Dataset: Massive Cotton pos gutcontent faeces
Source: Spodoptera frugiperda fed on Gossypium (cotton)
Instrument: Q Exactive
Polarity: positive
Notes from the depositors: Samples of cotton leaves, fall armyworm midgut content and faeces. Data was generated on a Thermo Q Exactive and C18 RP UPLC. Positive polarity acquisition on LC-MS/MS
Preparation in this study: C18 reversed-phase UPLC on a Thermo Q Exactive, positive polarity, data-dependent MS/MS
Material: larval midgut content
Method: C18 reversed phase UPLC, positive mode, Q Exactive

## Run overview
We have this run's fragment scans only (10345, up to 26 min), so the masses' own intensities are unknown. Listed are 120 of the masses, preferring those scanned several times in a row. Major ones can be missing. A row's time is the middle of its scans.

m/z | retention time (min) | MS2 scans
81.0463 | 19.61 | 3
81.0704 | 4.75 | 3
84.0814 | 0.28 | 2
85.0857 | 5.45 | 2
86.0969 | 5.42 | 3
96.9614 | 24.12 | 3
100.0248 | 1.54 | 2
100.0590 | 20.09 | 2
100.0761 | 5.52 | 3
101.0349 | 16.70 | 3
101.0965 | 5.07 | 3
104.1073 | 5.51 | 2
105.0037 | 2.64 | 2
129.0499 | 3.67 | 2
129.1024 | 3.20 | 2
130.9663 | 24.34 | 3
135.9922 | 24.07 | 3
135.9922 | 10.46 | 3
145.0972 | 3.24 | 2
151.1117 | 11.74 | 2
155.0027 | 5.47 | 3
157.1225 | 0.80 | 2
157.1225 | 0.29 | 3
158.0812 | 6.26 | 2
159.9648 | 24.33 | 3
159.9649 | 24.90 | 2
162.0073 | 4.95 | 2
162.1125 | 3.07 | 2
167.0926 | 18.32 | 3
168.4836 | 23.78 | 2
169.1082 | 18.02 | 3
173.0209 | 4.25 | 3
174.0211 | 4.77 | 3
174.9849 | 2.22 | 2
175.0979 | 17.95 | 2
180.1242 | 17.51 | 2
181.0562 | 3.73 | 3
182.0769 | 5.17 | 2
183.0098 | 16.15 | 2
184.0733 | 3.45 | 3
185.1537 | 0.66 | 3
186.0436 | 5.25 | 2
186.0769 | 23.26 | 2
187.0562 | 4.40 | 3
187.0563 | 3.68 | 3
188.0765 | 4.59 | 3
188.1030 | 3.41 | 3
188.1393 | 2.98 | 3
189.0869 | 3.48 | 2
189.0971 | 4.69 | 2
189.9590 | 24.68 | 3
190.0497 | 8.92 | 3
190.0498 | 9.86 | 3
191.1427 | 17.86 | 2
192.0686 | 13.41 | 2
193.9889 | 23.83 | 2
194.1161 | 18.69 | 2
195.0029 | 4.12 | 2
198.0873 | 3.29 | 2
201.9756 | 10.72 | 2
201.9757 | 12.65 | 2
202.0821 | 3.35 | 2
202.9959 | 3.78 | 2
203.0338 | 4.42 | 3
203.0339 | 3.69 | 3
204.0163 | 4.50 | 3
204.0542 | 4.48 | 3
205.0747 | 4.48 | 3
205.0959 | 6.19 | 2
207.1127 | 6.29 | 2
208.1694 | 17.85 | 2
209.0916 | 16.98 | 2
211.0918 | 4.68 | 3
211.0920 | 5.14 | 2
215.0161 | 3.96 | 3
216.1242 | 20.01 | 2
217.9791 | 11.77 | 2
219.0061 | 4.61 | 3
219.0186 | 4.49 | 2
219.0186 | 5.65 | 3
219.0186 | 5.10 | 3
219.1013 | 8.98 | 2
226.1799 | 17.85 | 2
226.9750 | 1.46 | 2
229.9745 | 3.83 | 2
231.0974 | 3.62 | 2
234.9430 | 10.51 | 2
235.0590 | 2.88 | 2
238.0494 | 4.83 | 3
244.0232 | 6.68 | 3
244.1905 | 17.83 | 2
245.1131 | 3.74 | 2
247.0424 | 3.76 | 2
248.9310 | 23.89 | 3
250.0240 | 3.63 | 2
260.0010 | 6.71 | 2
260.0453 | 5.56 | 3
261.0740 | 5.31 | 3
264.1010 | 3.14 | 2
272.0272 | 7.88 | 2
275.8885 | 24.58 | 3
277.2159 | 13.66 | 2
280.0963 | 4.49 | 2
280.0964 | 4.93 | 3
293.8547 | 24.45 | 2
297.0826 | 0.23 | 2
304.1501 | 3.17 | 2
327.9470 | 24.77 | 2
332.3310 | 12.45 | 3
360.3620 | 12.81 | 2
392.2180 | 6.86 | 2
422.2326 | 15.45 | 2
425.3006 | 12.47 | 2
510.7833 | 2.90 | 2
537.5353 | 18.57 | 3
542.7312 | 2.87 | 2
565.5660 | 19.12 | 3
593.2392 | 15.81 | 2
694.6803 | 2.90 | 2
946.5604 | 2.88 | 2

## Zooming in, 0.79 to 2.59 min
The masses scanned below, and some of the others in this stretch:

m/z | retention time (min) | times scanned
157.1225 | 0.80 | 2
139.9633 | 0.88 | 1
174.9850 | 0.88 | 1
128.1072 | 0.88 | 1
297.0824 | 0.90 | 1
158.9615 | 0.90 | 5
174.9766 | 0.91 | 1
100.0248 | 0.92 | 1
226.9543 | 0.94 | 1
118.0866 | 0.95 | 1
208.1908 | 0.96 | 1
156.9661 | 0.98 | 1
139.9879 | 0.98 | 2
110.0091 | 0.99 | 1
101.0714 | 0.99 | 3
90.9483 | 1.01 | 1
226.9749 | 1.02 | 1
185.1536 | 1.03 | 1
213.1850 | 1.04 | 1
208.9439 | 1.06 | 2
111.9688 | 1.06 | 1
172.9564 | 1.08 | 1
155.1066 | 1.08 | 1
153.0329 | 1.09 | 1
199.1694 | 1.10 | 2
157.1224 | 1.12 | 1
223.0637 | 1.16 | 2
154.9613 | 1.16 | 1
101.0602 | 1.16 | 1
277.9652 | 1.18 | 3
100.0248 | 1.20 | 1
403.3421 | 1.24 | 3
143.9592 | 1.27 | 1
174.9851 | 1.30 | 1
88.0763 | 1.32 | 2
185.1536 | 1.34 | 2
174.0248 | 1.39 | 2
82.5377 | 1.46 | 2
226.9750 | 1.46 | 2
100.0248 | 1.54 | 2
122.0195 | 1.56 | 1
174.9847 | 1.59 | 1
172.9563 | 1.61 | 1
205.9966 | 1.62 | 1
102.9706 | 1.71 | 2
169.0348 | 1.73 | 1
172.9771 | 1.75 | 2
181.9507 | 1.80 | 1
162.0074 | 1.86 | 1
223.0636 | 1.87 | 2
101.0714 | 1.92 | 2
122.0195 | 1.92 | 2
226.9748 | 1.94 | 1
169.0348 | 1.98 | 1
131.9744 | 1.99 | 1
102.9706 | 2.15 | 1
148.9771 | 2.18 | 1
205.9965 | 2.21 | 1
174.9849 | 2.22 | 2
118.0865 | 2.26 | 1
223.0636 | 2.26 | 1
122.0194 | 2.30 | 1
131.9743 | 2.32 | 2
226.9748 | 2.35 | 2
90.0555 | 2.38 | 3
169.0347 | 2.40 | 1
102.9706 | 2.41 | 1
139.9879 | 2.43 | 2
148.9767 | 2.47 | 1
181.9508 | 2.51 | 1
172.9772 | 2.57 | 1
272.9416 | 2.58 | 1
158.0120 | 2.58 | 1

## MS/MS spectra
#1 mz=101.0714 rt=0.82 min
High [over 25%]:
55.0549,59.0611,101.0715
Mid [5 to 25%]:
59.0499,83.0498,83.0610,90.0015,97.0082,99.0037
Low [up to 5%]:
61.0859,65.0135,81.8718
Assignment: C4H9N2O+; most likely C4H8N2O as [M+H]+. No structure assigned.
Ranked candidates for C4H8N2O [M+H]+:
0.11 N'-ethenylacetohydrazide, C=CNNC(C)=O
0.89 something else
Peak formulas, by exact mass:
101.0715 = C4H9N2O+ precursor
83.0610 = C4H7N2+ (H2O lost)
59.0611 = C2H7N2+ (C2H2O lost)
59.0499 = C3H7O+ (CH2N2 lost)

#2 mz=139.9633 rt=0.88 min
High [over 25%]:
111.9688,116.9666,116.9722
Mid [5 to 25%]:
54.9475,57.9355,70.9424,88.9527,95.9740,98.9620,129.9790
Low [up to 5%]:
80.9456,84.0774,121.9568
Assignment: Likely inorganic or metal-containing ion.

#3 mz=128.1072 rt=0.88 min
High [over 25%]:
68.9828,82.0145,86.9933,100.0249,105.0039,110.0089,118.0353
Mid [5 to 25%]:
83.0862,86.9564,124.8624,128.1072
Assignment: Tentative composition C7H14NO+. This spectrum alone may not be enough to confirm it. Much of the strong signal is not assigned to this ion.

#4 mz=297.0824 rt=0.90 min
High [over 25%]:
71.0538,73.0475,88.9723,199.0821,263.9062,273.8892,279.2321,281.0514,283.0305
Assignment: Likely siloxane background ion.

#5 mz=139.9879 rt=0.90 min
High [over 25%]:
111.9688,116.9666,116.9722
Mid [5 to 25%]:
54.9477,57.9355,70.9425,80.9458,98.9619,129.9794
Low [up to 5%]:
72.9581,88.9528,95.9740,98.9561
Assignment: Likely inorganic or metal-containing ion.

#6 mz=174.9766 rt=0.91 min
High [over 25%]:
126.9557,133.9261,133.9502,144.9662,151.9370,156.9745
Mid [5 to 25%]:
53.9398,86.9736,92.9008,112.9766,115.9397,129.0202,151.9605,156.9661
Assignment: Likely inorganic or metal-containing ion.

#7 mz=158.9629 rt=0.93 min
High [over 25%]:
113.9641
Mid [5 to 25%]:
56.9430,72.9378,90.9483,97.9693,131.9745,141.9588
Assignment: Likely salt cluster ion.

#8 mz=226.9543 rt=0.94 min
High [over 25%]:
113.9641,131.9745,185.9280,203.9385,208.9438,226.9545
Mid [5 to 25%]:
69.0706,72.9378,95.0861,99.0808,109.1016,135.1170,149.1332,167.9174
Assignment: Likely salt cluster ion.

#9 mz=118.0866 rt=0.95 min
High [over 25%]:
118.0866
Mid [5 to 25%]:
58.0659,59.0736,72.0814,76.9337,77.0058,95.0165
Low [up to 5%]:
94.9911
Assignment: The ion is C5H12NO2+.

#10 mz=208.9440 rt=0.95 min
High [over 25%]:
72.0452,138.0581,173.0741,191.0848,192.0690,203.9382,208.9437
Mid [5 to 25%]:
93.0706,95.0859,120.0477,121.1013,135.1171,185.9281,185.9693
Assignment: Unassigned.

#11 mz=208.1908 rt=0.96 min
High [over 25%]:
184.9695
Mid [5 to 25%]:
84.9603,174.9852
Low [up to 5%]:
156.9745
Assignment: Likely inorganic or metal-containing ion.

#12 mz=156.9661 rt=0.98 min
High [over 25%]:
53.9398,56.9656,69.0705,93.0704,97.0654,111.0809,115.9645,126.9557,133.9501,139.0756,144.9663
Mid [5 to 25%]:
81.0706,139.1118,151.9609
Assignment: Likely inorganic or metal-containing ion.

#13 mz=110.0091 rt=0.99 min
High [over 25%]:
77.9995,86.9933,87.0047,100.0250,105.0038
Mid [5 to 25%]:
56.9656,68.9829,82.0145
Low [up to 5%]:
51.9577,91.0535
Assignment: Likely magnesium adduct ion: MgC3H4NO2+.

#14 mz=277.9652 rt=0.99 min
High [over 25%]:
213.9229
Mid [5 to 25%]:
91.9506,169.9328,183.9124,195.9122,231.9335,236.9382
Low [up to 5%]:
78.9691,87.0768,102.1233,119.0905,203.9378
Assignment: Likely inorganic or metal-containing ion.

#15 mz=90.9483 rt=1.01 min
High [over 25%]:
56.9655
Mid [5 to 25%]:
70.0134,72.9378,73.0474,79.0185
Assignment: Mass differences fit H2O to 72.9378.

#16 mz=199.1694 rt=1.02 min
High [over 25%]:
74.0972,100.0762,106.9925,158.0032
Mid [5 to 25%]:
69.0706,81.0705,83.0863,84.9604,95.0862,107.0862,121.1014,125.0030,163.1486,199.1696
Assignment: C12H23O2+; most likely C12H22O2 as [M+H]+. No structure assigned.

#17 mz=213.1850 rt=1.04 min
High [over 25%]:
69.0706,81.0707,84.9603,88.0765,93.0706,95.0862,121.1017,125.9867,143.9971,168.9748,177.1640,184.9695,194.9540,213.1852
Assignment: C13H25O2+; most likely C13H24O2 as [M+H]+. No structure assigned.

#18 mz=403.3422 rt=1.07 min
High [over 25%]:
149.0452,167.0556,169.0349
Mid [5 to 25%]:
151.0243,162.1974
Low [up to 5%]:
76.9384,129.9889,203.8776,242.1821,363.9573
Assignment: Likely siloxane background ion.

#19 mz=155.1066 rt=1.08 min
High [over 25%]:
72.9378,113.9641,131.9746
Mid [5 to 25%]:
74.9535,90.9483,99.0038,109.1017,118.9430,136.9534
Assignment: C9H15O2+; most likely C9H14O2 as [M+H]+. No structure assigned. Much of the strong signal is not assigned to this ion.

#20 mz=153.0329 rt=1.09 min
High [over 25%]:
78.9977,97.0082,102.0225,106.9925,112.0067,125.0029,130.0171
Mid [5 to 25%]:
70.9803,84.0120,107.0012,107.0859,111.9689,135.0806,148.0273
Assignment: Likely metal adduct ion.

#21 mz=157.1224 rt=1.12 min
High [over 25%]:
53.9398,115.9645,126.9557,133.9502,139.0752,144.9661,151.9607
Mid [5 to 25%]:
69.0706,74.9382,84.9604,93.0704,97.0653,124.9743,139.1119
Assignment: C9H17O2+; most likely C9H16O2 as [M+H]+. No structure assigned. Much of the strong signal is not assigned to this ion.

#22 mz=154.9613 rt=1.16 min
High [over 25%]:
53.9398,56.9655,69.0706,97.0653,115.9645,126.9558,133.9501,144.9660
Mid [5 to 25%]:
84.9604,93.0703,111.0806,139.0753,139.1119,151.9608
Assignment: No confident match or formula.

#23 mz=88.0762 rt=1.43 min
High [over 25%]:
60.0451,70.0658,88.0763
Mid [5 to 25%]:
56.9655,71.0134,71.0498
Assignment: C4H10NO+; most likely C4H9NO as [M+H]+. No structure assigned.
Ranked candidates for C4H9NO [M+H]+:
0.43 N-ethylacetamide, CCNC(C)=O
0.06 3-methylazetidin-2-ol, CC1CNC1O
0.06 1-methylazetidin-2-ol, CN1CCC1O
0.04 2-methylazetidin-2-ol, CC1(O)CCN1
0.41 something else
Peak formulas, by exact mass:
88.0763 = C4H10NO+ precursor
71.0498 = C4H7O+ (NH3 lost)
70.0658 = C4H8N+ (H2O lost)
60.0451 = C2H6NO+ (C2H4 lost)

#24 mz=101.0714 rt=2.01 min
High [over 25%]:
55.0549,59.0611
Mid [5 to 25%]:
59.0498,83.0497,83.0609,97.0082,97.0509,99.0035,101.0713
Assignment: C4H9N2O+; most likely C4H8N2O as [M+H]+. No structure assigned.
Ranked candidates for C4H8N2O [M+H]+:
0.11 N'-ethenylacetohydrazide, C=CNNC(C)=O
0.89 something else
Peak formulas, by exact mass:
101.0713 = C4H9N2O+ precursor
83.0609 = C4H7N2+ (H2O lost)
59.0611 = C2H7N2+ (C2H2O lost)
59.0498 = C3H7O+ (CH2N2 lost)

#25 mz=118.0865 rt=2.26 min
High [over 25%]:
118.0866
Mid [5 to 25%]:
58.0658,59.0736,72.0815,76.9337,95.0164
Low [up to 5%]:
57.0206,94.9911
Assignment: The ion is C5H12NO2+. Likely class: Carboxylic acids and derivatives.
Peak formulas, by exact mass:
118.0866 = C5H12NO2+ precursor
72.0815 = C4H10N+ (CH2O2 lost)
58.0658 = C3H8N+ (C2H4O2 lost)

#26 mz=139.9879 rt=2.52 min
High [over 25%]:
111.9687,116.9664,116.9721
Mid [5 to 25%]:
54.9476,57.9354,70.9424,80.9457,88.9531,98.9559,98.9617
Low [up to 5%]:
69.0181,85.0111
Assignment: Likely inorganic or metal-containing ion.

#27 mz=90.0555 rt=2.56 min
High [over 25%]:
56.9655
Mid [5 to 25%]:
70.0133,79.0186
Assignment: Tentative composition C3H8NO2+. Much of the strong signal is not assigned to this ion.

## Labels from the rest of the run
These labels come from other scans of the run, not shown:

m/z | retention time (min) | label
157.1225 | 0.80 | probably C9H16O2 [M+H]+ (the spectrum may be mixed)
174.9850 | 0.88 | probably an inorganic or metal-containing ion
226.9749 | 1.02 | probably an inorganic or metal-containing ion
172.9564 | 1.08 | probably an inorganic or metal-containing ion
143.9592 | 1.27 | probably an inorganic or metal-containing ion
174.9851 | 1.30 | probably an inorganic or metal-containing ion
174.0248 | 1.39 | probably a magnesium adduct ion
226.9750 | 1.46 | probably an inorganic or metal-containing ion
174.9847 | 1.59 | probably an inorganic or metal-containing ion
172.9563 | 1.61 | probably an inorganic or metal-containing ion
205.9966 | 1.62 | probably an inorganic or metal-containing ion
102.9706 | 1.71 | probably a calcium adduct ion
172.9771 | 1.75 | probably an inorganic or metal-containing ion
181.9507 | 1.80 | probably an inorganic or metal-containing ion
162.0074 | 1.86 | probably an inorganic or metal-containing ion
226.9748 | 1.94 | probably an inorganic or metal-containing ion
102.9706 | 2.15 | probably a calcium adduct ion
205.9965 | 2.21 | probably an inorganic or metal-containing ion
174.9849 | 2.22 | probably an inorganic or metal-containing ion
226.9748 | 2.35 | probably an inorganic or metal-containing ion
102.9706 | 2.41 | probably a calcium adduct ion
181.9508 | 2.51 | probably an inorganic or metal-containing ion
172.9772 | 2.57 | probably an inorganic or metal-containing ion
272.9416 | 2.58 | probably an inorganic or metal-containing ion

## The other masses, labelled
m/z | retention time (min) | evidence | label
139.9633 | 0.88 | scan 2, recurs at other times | probably an inorganic or metal-containing ion (perhaps background, or a peak's tail)
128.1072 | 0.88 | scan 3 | tentatively C7H14NO+ (the spectrum may be mixed)
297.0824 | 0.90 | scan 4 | probably a siloxane background ion
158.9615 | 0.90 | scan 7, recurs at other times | probably a salt cluster ion (perhaps background, or a peak's tail)
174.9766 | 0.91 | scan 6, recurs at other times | probably an inorganic or metal-containing ion (perhaps background, or a peak's tail)
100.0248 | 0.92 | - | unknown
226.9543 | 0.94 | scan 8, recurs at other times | probably a salt cluster ion (perhaps background, or a peak's tail)
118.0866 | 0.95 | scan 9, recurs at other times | probably C5H12NO2+ (perhaps background, or a peak's tail)
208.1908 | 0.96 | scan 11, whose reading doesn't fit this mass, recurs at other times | unknown (perhaps background, or a peak's tail)
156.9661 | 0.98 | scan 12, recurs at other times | probably an inorganic or metal-containing ion (perhaps background, or a peak's tail)
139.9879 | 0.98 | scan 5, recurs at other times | probably an inorganic or metal-containing ion (perhaps background, or a peak's tail)
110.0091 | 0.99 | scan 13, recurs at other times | probably a magnesium adduct ion (perhaps background, or a peak's tail)
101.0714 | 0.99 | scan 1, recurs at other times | probably C4H8N2O [M+H]+ (perhaps background, or a peak's tail)
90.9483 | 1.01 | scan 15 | unknown
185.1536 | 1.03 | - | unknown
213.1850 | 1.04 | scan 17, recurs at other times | probably C13H24O2 [M+H]+ (perhaps background, or a peak's tail)
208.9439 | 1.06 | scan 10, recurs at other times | unknown (perhaps background, or a peak's tail)
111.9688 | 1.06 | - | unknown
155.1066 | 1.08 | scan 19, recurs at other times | probably C9H14O2 [M+H]+ (the spectrum may be mixed) (perhaps background, or a peak's tail)
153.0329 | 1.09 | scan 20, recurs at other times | probably a metal adduct ion (perhaps background, or a peak's tail)
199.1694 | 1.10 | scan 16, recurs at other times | probably C12H22O2 [M+H]+ (perhaps background, or a peak's tail)
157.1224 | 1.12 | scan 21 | probably C9H16O2 [M+H]+ (the spectrum may be mixed)
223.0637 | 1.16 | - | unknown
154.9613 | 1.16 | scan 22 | unknown
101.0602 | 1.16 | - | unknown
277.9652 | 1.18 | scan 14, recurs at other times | probably an inorganic or metal-containing ion (perhaps background, or a peak's tail)
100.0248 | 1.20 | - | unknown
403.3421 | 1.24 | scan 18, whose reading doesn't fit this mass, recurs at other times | unknown (perhaps background, or a peak's tail)
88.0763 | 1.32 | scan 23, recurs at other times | probably C4H9NO [M+H]+ (perhaps background, or a peak's tail)
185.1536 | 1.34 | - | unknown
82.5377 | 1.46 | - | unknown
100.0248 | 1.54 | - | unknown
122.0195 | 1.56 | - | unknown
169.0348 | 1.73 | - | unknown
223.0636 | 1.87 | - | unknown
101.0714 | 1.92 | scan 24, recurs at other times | probably C4H8N2O [M+H]+ (perhaps background, or a peak's tail)
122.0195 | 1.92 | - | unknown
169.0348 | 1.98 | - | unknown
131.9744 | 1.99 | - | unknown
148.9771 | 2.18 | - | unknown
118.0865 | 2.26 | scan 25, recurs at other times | C5H12NO2+ (perhaps background, or a peak's tail)
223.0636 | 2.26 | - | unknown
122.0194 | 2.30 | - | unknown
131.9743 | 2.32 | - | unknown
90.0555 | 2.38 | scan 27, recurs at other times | tentatively C3H8NO2+ (the spectrum may be mixed) (perhaps background, or a peak's tail)
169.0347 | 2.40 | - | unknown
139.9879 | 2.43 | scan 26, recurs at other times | probably an inorganic or metal-containing ion (perhaps background, or a peak's tail)
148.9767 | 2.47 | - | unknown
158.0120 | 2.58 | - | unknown